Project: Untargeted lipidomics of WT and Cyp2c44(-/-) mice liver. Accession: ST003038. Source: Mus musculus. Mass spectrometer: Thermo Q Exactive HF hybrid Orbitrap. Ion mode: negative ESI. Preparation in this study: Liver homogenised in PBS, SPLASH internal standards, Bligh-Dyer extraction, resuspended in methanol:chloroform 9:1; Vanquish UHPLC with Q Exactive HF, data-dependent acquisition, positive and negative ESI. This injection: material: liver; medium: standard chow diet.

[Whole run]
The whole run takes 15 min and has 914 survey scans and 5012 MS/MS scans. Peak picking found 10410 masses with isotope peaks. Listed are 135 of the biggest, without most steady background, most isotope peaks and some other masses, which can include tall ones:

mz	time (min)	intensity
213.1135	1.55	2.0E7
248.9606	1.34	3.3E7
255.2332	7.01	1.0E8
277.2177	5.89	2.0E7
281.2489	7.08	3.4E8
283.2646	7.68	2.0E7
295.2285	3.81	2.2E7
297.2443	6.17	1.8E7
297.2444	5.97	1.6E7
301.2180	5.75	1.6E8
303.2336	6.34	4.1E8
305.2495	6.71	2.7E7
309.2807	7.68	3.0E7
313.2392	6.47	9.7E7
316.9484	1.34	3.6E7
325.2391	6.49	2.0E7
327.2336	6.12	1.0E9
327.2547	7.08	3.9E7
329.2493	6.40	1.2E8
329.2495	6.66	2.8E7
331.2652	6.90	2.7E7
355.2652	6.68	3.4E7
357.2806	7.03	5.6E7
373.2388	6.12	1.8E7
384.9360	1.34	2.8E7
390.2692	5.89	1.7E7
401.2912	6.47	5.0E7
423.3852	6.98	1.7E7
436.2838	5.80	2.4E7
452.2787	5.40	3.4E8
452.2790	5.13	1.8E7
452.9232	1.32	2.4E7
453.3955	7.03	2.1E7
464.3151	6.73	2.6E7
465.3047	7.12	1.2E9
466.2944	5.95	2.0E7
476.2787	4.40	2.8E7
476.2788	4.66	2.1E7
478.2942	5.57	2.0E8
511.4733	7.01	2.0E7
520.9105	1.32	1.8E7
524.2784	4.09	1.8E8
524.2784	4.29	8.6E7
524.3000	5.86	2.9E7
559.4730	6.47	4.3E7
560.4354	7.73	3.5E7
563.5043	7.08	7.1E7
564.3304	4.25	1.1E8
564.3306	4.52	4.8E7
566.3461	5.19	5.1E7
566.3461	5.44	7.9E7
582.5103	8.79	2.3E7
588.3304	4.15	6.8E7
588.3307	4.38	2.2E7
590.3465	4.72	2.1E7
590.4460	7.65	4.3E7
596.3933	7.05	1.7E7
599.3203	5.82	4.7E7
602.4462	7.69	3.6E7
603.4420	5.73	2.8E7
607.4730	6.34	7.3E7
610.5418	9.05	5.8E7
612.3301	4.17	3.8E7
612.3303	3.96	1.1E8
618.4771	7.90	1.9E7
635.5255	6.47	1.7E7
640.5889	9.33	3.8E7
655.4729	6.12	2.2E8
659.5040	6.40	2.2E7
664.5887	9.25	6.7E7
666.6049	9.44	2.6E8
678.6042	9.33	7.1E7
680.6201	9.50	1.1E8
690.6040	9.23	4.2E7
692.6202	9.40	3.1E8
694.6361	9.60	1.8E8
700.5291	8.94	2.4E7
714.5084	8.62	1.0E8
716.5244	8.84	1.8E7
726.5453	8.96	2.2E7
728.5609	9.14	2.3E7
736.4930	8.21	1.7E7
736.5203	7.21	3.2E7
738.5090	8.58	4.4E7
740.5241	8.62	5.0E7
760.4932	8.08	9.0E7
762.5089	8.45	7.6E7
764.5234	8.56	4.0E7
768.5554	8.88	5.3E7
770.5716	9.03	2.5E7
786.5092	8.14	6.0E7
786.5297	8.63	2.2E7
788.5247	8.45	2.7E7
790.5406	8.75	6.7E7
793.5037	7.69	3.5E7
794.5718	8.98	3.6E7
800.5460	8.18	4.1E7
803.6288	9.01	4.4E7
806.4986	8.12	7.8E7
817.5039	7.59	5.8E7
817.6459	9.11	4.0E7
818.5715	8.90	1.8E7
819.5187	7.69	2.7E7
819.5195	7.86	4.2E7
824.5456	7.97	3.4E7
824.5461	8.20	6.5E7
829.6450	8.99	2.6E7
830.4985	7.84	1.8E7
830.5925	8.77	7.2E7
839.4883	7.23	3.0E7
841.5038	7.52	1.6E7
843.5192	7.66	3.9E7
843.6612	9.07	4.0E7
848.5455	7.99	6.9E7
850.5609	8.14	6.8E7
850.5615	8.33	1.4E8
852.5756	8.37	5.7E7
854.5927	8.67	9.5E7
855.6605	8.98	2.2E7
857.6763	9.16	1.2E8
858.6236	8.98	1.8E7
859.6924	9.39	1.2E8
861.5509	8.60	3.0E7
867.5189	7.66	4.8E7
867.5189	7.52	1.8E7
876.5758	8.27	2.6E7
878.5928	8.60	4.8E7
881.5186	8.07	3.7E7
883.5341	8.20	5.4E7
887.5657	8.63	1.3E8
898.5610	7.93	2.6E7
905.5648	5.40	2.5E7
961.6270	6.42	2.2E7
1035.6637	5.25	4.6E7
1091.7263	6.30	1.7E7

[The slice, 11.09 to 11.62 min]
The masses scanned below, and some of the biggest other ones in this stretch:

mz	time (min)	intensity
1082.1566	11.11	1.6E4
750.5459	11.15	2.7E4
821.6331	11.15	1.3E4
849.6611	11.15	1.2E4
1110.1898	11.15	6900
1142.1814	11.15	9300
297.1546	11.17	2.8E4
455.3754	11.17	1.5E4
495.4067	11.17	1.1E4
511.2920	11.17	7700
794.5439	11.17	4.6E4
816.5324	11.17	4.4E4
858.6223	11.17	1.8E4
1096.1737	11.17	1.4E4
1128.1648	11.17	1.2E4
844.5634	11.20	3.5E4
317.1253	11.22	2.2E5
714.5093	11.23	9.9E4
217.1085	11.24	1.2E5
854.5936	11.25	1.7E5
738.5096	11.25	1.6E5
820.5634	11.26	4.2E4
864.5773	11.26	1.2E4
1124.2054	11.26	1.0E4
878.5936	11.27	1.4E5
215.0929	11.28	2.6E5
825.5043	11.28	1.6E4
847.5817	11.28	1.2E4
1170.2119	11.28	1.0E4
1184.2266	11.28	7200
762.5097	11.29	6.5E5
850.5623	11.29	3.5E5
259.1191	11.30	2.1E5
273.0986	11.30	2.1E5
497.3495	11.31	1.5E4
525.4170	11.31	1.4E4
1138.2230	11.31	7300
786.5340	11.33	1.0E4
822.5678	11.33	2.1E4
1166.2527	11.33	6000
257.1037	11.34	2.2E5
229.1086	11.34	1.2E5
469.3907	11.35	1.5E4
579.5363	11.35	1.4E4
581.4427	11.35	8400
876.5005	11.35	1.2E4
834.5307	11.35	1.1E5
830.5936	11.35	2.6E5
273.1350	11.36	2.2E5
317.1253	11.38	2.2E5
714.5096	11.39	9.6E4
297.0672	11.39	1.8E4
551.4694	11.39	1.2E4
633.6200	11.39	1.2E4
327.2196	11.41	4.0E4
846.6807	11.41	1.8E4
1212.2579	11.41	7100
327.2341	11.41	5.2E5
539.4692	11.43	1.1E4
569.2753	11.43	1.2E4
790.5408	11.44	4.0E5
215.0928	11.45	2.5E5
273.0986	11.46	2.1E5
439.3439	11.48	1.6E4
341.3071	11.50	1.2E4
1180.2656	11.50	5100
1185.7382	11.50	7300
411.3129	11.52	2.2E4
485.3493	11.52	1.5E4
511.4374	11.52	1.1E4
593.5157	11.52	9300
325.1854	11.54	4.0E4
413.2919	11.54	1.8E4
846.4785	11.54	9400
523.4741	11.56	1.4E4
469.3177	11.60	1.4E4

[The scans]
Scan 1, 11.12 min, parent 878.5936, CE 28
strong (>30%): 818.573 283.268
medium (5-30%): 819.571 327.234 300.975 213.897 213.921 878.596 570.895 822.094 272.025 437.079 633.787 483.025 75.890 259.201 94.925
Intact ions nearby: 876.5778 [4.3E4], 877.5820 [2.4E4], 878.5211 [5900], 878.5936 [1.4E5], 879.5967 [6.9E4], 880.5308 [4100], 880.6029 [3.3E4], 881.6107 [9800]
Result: Likely formula C48H84NO8P ([M+HCOO]-, ion C49H85NO10P-). Estimated probability 0.96.
Assigned peaks: 878.596 C49H85NO10P- precursor | 818.573 C47H81NO8P- (C2H4O2 lost) | 327.234 C22H31O2- | 300.975 C10H6O9P-

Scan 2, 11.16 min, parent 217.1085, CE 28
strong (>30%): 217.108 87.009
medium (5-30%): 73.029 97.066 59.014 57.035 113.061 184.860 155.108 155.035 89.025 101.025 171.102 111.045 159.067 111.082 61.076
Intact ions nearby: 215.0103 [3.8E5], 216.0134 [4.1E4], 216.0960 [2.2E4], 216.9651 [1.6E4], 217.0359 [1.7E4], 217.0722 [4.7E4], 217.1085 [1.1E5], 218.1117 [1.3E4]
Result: Ion formula C10H17O5-; adduct and structure open. Estimated probability 0.99.
Assigned peaks: 217.108 C10H17O5- precursor | 171.102 C9H15O3- (CH2O2 lost) | 159.067 C7H11O4- (C3H6O lost) | 155.108 C9H15O2- (CH2O3 lost) | 155.035 C7H7O4- | 113.061 C6H9O2- (C4H8O3 lost) | 111.082 C7H11O- (C3H6O4 lost) | 111.045 C6H7O2- (C4H10O3 lost) | 101.025 C4H5O3- (C6H12O2 lost) | 97.066 C6H9O- (C4H8O4 lost) | 89.025 C3H5O3- (C7H12O2 lost) | 87.009 C3H3O3- (C7H14O2 lost) | 73.029 C3H5O2- (C7H12O3 lost) | 59.014 C2H3O2- (C8H14O3 lost) | 57.035 C3H5O- (C7H12O4 lost)

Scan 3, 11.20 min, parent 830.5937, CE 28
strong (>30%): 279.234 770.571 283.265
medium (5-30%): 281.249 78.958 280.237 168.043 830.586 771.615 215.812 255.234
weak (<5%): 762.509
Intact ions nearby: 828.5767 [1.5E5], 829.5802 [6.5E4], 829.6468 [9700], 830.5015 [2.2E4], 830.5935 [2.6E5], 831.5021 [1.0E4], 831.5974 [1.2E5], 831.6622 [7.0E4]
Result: phosphatidylcholine; PC 36:2; C44H84NO8P; [M+HCOO]-. Only the total of carbons and double bonds is known.
Assigned peaks: 830.586 C45H85NO10P- precursor | 770.571 C43H81NO8P- (C2H4O2 lost) | 283.265 C18H35O2- | 281.249 C18H33O2- | 279.234 C18H31O2- | 255.234 C16H31O2- | 168.043 C4H11NO4P- | 78.958 O3P-

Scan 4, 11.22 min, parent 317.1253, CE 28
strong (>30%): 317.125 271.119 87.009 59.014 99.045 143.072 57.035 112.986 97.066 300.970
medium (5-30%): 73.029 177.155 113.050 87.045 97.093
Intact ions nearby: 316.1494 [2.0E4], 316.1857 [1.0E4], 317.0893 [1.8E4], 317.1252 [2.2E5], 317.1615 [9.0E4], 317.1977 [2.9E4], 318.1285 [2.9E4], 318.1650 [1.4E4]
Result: Ion formula C14H21O8-; adduct and structure open. Estimated probability 0.94.
Assigned peaks: 317.125 C14H21O8- precursor | 271.119 C13H19O6- (CH2O2 lost) | 143.072 C7H11O3- (C7H10O5 lost) | 99.045 C5H7O2- | 97.066 C6H9O- | 87.045 C4H7O2- | 87.009 C3H3O3- | 73.029 C3H5O2- | 59.014 C2H3O2- | 57.035 C3H5O-

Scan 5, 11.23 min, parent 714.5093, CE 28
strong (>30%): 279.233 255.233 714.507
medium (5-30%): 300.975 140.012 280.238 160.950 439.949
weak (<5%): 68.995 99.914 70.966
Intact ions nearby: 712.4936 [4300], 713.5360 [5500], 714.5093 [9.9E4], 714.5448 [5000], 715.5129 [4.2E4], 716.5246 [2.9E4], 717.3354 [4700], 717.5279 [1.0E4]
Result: [M-H]- of PE 16:0_18:2, C39H74NO8P (rule-based lipid annotation).
Assigned peaks: 714.507 C39H73NO8P- precursor | 279.233 C18H31O2- | 255.233 C16H31O2- | 140.012 C2H7NO4P-

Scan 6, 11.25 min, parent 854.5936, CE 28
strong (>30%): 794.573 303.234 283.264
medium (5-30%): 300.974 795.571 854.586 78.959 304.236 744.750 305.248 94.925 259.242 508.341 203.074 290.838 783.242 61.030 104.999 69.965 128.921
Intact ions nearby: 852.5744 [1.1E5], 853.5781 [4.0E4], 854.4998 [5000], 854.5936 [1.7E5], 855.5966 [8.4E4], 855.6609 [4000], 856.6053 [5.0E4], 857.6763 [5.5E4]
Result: phosphatidylcholine; PC 18:0_20:4; C46H84NO8P; [M+HCOO]-.
Assigned peaks: 854.586 C47H85NO10P- precursor | 794.573 C45H81NO8P- (C2H4O2 lost) | 508.341 C25H51NO7P- | 305.248 C20H33O2- | 303.234 C20H31O2- | 283.264 C18H35O2- | 78.959 O3P- | 61.030 C2H5O2-

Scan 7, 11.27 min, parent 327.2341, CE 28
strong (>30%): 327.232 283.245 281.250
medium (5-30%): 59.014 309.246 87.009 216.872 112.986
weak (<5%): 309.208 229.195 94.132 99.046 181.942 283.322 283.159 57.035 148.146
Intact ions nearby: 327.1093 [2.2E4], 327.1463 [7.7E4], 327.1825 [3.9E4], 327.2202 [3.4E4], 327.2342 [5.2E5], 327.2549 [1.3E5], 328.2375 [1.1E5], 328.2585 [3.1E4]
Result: Ion formula C22H31O2-; adduct and structure open. May be an in-source fragment. Estimated probability 0.99.
Assigned peaks: 327.232 C22H31O2- precursor | 283.245 C21H31- (CO2 lost) | 99.046 C5H7O2- | 59.014 C2H3O2- | 57.035 C3H5O-

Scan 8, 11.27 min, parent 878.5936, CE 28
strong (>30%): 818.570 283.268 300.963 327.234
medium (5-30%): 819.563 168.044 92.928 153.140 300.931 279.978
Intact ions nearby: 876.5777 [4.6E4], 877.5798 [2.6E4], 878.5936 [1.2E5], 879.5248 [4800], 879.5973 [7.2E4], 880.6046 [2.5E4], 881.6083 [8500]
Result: Likely formula C48H84NO8P ([M+HCOO]-, ion C49H85NO10P-). Estimated probability 0.98. Class: Glycerophospholipids.
Assigned peaks: 818.570 C47H81NO8P- (C2H4O2 lost) | 327.234 C22H31O2- | 168.044 C4H11NO4P-

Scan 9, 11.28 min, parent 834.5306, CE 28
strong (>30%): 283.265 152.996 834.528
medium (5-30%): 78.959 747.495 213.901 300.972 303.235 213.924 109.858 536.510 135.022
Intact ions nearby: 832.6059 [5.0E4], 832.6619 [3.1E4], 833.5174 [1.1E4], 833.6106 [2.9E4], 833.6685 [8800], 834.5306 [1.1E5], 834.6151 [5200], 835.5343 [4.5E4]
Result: Ion formula C46H77NO10P-; adduct and structure open. Estimated probability 0.97. Class: Glycerophospholipids.
Assigned peaks: 834.528 C46H77NO10P- precursor | 303.235 C20H31O2- | 283.265 C18H35O2- | 152.996 C3H6O5P- | 135.022 C4H8O3P- | 78.959 O3P-

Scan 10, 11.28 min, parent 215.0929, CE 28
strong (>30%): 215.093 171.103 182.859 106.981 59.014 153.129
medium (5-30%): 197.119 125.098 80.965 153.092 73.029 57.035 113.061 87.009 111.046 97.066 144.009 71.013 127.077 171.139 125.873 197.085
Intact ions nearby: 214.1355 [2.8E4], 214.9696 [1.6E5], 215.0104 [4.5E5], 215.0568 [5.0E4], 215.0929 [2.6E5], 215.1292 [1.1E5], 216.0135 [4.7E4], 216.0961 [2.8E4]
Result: Ion formula C10H15O5-; adduct and structure open. Estimated probability 1.00.
Assigned peaks: 215.093 C10H15O5- precursor | 171.103 C9H15O3- (CO2 lost) | 153.092 C9H13O2- (CH2O3 lost) | 127.077 C7H11O2- (C3H4O3 lost) | 125.098 C8H13O- (C2H2O4 lost) | 113.061 C6H9O2- (C4H6O3 lost) | 111.046 C6H7O2- (C4H8O3 lost) | 97.066 C6H9O- (C4H6O4 lost) | 87.009 C3H3O3- (C7H12O2 lost) | 73.029 C3H5O2- (C7H10O3 lost) | 71.013 C3H3O2- (C7H12O3 lost) | 59.014 C2H3O2- (C8H12O3 lost) | 57.035 C3H5O- (C7H10O4 lost)

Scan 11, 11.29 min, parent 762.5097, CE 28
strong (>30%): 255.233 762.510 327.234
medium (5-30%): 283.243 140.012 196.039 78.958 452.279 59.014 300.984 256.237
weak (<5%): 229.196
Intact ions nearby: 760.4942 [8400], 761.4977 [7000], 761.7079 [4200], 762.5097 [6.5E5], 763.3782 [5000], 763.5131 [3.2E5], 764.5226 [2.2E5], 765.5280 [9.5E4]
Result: Level 3: PE 16:0_22:6 | C43H74NO8P | [M-H]-.
Assigned peaks: 762.510 C43H73NO8P- precursor | 452.279 C21H43NO7P- | 327.234 C22H31O2- | 283.243 C21H31- | 255.233 C16H31O2- | 229.196 C17H25- | 196.039 C5H11NO5P- | 140.012 C2H7NO4P- | 78.958 O3P- | 59.014 C2H3O2-

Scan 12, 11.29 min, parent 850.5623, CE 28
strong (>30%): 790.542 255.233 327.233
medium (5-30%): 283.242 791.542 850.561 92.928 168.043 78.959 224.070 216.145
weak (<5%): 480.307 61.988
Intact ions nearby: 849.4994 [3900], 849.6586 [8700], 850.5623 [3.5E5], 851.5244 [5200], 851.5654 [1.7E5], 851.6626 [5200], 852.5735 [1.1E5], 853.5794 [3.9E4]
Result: Fragments are those of a phosphatidylcholine. Mass fits PC 16:0_22:6, C46H80NO8P, as [M+HCOO]-.
Assigned peaks: 850.561 C47H81NO10P- precursor | 790.542 C45H77NO8P- (C2H4O2 lost) | 327.233 C22H31O2- | 255.233 C16H31O2- | 224.070 C7H15NO5P- | 168.043 C4H11NO4P- | 78.959 O3P-

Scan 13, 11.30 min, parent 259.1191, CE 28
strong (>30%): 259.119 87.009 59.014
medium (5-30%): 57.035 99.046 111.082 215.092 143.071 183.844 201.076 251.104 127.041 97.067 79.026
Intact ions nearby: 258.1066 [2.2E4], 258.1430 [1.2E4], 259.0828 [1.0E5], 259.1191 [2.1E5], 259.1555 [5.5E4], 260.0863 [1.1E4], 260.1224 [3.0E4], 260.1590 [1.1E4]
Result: Ion formula C12H19O6-; adduct and structure open. Estimated probability 1.00.
Assigned peaks: 259.119 C12H19O6- precursor | 215.092 C10H15O5- (C2H4O lost) | 143.071 C7H11O3- (C5H8O3 lost) | 127.041 C6H7O3- (C6H12O3 lost) | 111.082 C7H11O- (C5H8O5 lost) | 99.046 C5H7O2- (C7H12O4 lost) | 97.067 C6H9O- (C6H10O5 lost) | 87.009 C3H3O3- (C9H16O3 lost) | 59.014 C2H3O2- | 57.035 C3H5O-

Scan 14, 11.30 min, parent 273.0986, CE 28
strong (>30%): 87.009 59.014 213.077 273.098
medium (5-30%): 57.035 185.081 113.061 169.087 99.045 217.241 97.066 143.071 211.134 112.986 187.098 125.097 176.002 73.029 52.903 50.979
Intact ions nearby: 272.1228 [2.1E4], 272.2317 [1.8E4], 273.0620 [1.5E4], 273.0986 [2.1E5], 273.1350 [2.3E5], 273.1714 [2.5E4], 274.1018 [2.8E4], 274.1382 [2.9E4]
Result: Ion formula C12H17O7-; adduct and structure open. Estimated probability 0.99.
Assigned peaks: 273.098 C12H17O7- precursor | 213.077 C10H13O5- (C2H4O2 lost) | 187.098 C9H15O4- (C3H2O3 lost) | 185.081 C9H13O4- (C3H4O3 lost) | 169.087 C9H13O3- (C3H4O4 lost) | 143.071 C7H11O3- (C5H6O4 lost) | 125.097 C8H13O- (C4H4O6 lost) | 113.061 C6H9O2- (C6H8O5 lost) | 99.045 C5H7O2- (C7H10O5 lost) | 97.066 C6H9O- (C6H8O6 lost) | 87.009 C3H3O3- (C9H14O4 lost) | 73.029 C3H5O2- | 59.014 C2H3O2- | 57.035 C3H5O-

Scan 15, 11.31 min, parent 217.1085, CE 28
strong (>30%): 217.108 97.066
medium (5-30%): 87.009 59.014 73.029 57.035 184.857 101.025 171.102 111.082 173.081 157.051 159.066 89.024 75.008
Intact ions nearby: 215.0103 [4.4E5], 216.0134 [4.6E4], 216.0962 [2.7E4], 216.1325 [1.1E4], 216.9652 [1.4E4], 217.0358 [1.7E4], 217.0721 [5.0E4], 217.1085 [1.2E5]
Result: Ion formula C10H17O5-; adduct and structure open. Estimated probability 0.99.
Assigned peaks: 217.108 C10H17O5- precursor | 173.081 C8H13O4- (C2H4O lost) | 171.102 C9H15O3- (CH2O2 lost) | 159.066 C7H11O4- (C3H6O lost) | 157.051 C7H9O4- (C3H8O lost) | 111.082 C7H11O- (C3H6O4 lost) | 101.025 C4H5O3- (C6H12O2 lost) | 97.066 C6H9O- (C4H8O4 lost) | 89.024 C3H5O3- (C7H12O2 lost) | 87.009 C3H3O3- (C7H14O2 lost) | 75.008 C2H3O3- (C8H14O2 lost) | 73.029 C3H5O2- (C7H12O3 lost) | 59.014 C2H3O2- (C8H14O3 lost) | 57.035 C3H5O- (C7H12O4 lost)

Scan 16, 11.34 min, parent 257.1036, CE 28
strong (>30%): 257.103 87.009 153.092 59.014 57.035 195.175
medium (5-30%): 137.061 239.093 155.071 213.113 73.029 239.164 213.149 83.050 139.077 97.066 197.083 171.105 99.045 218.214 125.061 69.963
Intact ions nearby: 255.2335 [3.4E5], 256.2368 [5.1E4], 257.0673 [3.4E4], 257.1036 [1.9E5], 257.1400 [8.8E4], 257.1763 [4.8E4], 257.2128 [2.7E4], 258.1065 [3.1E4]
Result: Ion formula C12H17O6-; adduct and structure open. Estimated probability 0.99.
Assigned peaks: 257.103 C12H17O6- precursor | 239.093 C12H15O5- (H2O lost) | 213.113 C11H17O4- (CO2 lost) | 155.071 C8H11O3- (C4H6O3 lost) | 153.092 C9H13O2- (C3H4O4 lost) | 139.077 C8H11O2- (C4H6O4 lost) | 137.061 C8H9O2- (C4H8O4 lost) | 125.061 C7H9O2- (C5H8O4 lost) | 99.045 C5H7O2- (C7H10O4 lost) | 97.066 C6H9O- (C6H8O5 lost) | 87.009 C3H3O3- (C9H14O3 lost) | 83.050 C5H7O- (C7H10O5 lost) | 73.029 C3H5O2- (C9H12O4 lost) | 59.014 C2H3O2- (C10H14O4 lost) | 57.035 C3H5O-

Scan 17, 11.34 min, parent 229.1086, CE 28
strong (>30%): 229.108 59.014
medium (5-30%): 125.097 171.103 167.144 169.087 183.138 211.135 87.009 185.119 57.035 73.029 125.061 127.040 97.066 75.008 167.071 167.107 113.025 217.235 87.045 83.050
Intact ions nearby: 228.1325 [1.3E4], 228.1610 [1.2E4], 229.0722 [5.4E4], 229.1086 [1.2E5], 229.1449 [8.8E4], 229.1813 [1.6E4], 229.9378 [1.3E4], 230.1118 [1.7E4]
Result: Ion formula C11H17O5-; adduct and structure open. Estimated probability 0.98.
Assigned peaks: 229.108 C11H17O5- precursor | 185.119 C10H17O3- (CO2 lost) | 171.103 C9H15O3- (C2H2O2 lost) | 169.087 C9H13O3- (C2H4O2 lost) | 167.107 C10H15O2- (CH2O3 lost) | 167.071 C9H11O3- (C2H6O2 lost) | 127.040 C6H7O3- (C5H10O2 lost) | 125.097 C8H13O- (C3H4O4 lost) | 125.061 C7H9O2- (C4H8O3 lost) | 113.025 C5H5O3- (C6H12O2 lost) | 97.066 C6H9O- (C5H8O4 lost) | 87.045 C4H7O2- (C7H10O3 lost) | 87.009 C3H3O3- (C8H14O2 lost) | 83.050 C5H7O- (C6H10O4 lost) | 75.008 C2H3O3- (C9H14O2 lost) | 73.029 C3H5O2- (C8H12O3 lost) | 59.014 C2H3O2- (C9H14O3 lost) | 57.035 C3H5O- (C8H12O4 lost)

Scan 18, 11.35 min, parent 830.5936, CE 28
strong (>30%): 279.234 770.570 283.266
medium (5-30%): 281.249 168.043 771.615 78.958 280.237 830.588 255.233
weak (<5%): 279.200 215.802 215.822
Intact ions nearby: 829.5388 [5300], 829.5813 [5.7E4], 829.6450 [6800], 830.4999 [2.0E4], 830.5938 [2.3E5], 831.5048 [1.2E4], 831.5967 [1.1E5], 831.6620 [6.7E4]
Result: Level 3: PC 36:2 | C44H84NO8P | [M+HCOO]-.
Assigned peaks: 830.588 C45H85NO10P- precursor | 770.570 C43H81NO8P- (C2H4O2 lost) | 283.266 C18H35O2- | 281.249 C18H33O2- | 279.234 C18H31O2- | 255.233 C16H31O2- | 168.043 C4H11NO4P- | 78.958 O3P-

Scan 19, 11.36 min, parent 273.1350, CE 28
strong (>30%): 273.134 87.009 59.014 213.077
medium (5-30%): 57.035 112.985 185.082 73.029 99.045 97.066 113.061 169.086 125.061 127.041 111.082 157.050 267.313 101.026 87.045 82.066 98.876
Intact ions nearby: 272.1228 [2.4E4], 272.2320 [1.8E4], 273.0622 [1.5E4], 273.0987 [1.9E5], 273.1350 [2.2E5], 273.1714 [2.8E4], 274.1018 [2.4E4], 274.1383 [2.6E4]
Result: Ion formula C13H21O6-; adduct and structure open. Estimated probability 1.00.
Assigned peaks: 273.134 C13H21O6- precursor | 213.077 C10H13O5- (C3H8O lost) | 185.082 C9H13O4- (C4H8O2 lost) | 157.050 C7H9O4- (C6H12O2 lost) | 127.041 C6H7O3- (C7H14O3 lost) | 125.061 C7H9O2- (C6H12O4 lost) | 113.061 C6H9O2- (C7H12O4 lost) | 111.082 C7H11O- (C6H10O5 lost) | 99.045 C5H7O2- (C8H14O4 lost) | 97.066 C6H9O- (C7H12O5 lost) | 87.045 C4H7O2- (C9H14O4 lost) | 87.009 C3H3O3- (C10H18O3 lost) | 73.029 C3H5O2- | 59.014 C2H3O2- | 57.035 C3H5O-

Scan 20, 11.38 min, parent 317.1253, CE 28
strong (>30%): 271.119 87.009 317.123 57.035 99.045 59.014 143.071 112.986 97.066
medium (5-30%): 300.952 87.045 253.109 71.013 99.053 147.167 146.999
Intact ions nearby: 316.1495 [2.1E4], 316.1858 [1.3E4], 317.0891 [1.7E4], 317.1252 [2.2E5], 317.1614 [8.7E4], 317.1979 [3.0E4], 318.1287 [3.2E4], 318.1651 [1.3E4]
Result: Ion formula C14H21O8-; adduct and structure open. Estimated probability 0.94.
Assigned peaks: 317.123 C14H21O8- precursor | 271.119 C13H19O6- (CH2O2 lost) | 253.109 C13H17O5- (CH2O2 + H2O lost) | 143.071 C7H11O3- (C7H10O5 lost) | 99.045 C5H7O2- | 97.066 C6H9O- | 87.045 C4H7O2- | 87.009 C3H3O3- | 71.013 C3H3O2- | 59.014 C2H3O2- | 57.035 C3H5O-

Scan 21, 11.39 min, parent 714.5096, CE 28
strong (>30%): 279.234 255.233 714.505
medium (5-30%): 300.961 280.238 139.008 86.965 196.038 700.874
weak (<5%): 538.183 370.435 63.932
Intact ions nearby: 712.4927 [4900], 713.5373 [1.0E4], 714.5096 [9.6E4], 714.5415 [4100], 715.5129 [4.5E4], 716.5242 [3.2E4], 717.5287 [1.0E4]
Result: PE 16:0_18:2, C39H74NO8P, [M-H]-; phosphatidylethanolamine by its class-specific fragments.
Assigned peaks: 714.505 C39H73NO8P- precursor | 279.234 C18H31O2- | 255.233 C16H31O2- | 196.038 C5H11NO5P-

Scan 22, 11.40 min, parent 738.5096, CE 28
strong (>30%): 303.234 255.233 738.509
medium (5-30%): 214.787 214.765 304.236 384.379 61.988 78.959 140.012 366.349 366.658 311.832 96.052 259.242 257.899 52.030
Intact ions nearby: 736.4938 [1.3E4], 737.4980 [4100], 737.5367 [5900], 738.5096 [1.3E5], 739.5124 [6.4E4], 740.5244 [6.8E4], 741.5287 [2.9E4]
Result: Fragments are those of a phosphatidylethanolamine. Mass fits PE 16:0_20:4, C41H74NO8P, as [M-H]-. Chain lengths come from the fragments; sn-positions and double-bond positions are open.
Assigned peaks: 738.509 C41H73NO8P- precursor | 303.234 C20H31O2- | 255.233 C16H31O2- | 140.012 C2H7NO4P- | 78.959 O3P-

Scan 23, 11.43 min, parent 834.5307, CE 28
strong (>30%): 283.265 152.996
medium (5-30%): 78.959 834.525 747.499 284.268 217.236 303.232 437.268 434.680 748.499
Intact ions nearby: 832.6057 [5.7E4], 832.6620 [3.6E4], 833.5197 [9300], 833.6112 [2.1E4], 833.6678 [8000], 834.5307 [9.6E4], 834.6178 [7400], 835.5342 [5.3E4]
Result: Ion formula C46H77NO10P-; adduct and structure open. Estimated probability 0.98.
Assigned peaks: 834.525 C46H77NO10P- precursor | 747.499 C43H72O8P- (C3H5NO2 lost) | 437.268 C21H42O7P- | 283.265 C18H35O2- | 152.996 C3H6O5P- | 78.959 O3P-

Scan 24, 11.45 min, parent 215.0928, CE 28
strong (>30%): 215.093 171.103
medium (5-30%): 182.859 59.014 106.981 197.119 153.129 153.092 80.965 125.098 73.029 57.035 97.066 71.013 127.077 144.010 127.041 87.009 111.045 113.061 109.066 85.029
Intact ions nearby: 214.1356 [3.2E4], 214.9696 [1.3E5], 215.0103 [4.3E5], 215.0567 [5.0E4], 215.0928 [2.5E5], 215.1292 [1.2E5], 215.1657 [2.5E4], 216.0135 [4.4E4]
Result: Ion formula C10H15O5-; adduct and structure open. Estimated probability 1.00.
Assigned peaks: 215.093 C10H15O5- precursor | 171.103 C9H15O3- (CO2 lost) | 153.092 C9H13O2- (CH2O3 lost) | 127.077 C7H11O2- (C3H4O3 lost) | 127.041 C6H7O3- (C4H8O2 lost) | 125.098 C8H13O- (C2H2O4 lost) | 113.061 C6H9O2- (C4H6O3 lost) | 111.045 C6H7O2- (C4H8O3 lost) | 109.066 C7H9O- (C3H6O4 lost) | 97.066 C6H9O- (C4H6O4 lost) | 87.009 C3H3O3- (C7H12O2 lost) | 85.029 C4H5O2- (C6H10O3 lost) | 73.029 C3H5O2- (C7H10O3 lost) | 71.013 C3H3O2- (C7H12O3 lost) | 59.014 C2H3O2- (C8H12O3 lost) | 57.035 C3H5O- (C7H10O4 lost)

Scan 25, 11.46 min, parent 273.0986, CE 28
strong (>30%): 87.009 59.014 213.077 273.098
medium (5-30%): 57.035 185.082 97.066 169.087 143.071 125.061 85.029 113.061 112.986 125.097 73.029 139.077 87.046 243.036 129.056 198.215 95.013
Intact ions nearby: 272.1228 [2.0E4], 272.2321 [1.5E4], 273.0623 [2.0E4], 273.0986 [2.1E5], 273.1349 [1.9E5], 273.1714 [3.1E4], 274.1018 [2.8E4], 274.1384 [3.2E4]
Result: Ion formula C12H17O7-; adduct and structure open. Estimated probability 0.99.
Assigned peaks: 273.098 C12H17O7- precursor | 213.077 C10H13O5- (C2H4O2 lost) | 185.082 C9H13O4- (C3H4O3 lost) | 169.087 C9H13O3- (C3H4O4 lost) | 143.071 C7H11O3- (C5H6O4 lost) | 139.077 C8H11O2- (C4H6O5 lost) | 129.056 C6H9O3- (C6H8O4 lost) | 125.097 C8H13O- (C4H4O6 lost) | 125.061 C7H9O2- (C5H8O5 lost) | 113.061 C6H9O2- (C6H8O5 lost) | 97.066 C6H9O- (C6H8O6 lost) | 95.013 C5H3O2- (C7H14O5 lost) | 87.046 C4H7O2- (C8H10O5 lost) | 87.009 C3H3O3- (C9H14O4 lost) | 85.029 C4H5O2- (C8H12O5 lost) | 73.029 C3H5O2- | 59.014 C2H3O2- | 57.035 C3H5O-

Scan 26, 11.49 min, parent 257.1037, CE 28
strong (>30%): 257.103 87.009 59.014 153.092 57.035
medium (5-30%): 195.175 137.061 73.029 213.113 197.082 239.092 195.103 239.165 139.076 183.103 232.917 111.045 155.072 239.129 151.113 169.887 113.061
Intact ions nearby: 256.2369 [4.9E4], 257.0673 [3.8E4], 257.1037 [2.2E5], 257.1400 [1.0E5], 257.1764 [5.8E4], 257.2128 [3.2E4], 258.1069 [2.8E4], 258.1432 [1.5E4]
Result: Ion formula C12H17O6-; adduct and structure open. Estimated probability 0.99.
Assigned peaks: 257.103 C12H17O6- precursor | 239.092 C12H15O5- (H2O lost) | 213.113 C11H17O4- (CO2 lost) | 197.082 C10H13O4- (C2H4O2 lost) | 195.103 C11H15O3- (CH2O3 lost) | 183.103 C10H15O3- (C2H2O3 lost) | 155.072 C8H11O3- (C4H6O3 lost) | 153.092 C9H13O2- (C3H4O4 lost) | 151.113 C10H15O- (C2H2O5 lost) | 139.076 C8H11O2- (C4H6O4 lost) | 137.061 C8H9O2- (C4H8O4 lost) | 113.061 C6H9O2- (C6H8O4 lost) | 111.045 C6H7O2- (C6H10O4 lost) | 87.009 C3H3O3- (C9H14O3 lost) | 73.029 C3H5O2- (C9H12O4 lost) | 59.014 C2H3O2- (C10H14O4 lost) | 57.035 C3H5O-

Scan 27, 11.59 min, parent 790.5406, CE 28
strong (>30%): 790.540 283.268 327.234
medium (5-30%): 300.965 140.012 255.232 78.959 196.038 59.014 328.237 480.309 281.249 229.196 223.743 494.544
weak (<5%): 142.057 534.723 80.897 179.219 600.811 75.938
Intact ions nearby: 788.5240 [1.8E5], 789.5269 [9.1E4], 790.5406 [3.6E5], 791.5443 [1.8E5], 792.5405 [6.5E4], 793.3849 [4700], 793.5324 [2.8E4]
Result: Ion formula C45H77NO8P-; adduct and structure open.

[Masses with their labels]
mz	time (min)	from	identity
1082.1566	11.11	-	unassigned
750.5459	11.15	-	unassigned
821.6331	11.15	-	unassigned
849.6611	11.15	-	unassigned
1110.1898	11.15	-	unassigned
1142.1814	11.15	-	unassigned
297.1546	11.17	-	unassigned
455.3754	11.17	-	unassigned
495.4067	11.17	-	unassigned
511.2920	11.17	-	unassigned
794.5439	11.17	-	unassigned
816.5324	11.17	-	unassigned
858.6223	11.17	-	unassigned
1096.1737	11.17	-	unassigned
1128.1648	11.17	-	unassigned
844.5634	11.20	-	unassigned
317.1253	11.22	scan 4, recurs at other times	C14H21O8- (perhaps background, or a peak's tail)
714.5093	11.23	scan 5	PE 16:0_18:2, C39H74NO8P [M-H]-
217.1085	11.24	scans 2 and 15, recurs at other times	C10H17O5- (perhaps background, or a peak's tail)
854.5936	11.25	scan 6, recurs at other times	PC 18:0_20:4, C46H84NO8P [M+HCOO]- (perhaps background, or a peak's tail)
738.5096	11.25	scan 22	PE 16:0_20:4, C41H74NO8P [M-H]-
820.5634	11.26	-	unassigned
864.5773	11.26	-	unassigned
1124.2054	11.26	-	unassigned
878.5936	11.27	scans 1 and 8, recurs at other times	probably C48H84NO8P [M+HCOO]- (perhaps background, or a peak's tail)
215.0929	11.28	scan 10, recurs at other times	C10H15O5- (perhaps background, or a peak's tail)
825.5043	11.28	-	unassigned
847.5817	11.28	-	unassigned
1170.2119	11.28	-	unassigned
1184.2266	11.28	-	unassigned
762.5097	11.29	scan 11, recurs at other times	PE 16:0_22:6, C43H74NO8P [M-H]- (perhaps background, or a peak's tail)
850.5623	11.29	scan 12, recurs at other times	PC 16:0_22:6, C46H80NO8P [M+HCOO]- (perhaps background, or a peak's tail)
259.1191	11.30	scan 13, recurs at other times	C12H19O6- (perhaps background, or a peak's tail)
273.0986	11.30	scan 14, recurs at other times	C12H17O7- (perhaps background, or a peak's tail)
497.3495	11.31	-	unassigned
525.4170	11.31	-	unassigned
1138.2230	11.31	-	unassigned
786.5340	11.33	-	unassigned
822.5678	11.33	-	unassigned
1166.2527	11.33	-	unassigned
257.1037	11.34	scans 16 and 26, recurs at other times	C12H17O6- (perhaps background, or a peak's tail)
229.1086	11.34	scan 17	C11H17O5-
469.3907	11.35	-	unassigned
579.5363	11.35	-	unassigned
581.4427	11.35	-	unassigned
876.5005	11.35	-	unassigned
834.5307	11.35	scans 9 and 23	C46H77NO10P-
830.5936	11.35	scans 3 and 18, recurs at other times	PC 36:2, C44H84NO8P [M+HCOO]- (perhaps background, or a peak's tail)
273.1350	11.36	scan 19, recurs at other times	C13H21O6- (perhaps background, or a peak's tail)
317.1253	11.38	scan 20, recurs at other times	C14H21O8- (perhaps background, or a peak's tail)
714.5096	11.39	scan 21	PE 16:0_18:2, C39H74NO8P [M-H]-
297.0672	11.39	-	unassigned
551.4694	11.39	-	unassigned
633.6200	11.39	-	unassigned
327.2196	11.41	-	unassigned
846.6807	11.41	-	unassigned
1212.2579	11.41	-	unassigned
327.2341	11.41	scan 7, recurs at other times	C22H31O2- (perhaps background, or a peak's tail)
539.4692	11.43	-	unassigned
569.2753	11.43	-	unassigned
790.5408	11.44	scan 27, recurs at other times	probably C45H77NO8P- (perhaps background, or a peak's tail)
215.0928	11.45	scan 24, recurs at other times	C10H15O5- (perhaps background, or a peak's tail)
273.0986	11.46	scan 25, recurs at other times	C12H17O7- (perhaps background, or a peak's tail)
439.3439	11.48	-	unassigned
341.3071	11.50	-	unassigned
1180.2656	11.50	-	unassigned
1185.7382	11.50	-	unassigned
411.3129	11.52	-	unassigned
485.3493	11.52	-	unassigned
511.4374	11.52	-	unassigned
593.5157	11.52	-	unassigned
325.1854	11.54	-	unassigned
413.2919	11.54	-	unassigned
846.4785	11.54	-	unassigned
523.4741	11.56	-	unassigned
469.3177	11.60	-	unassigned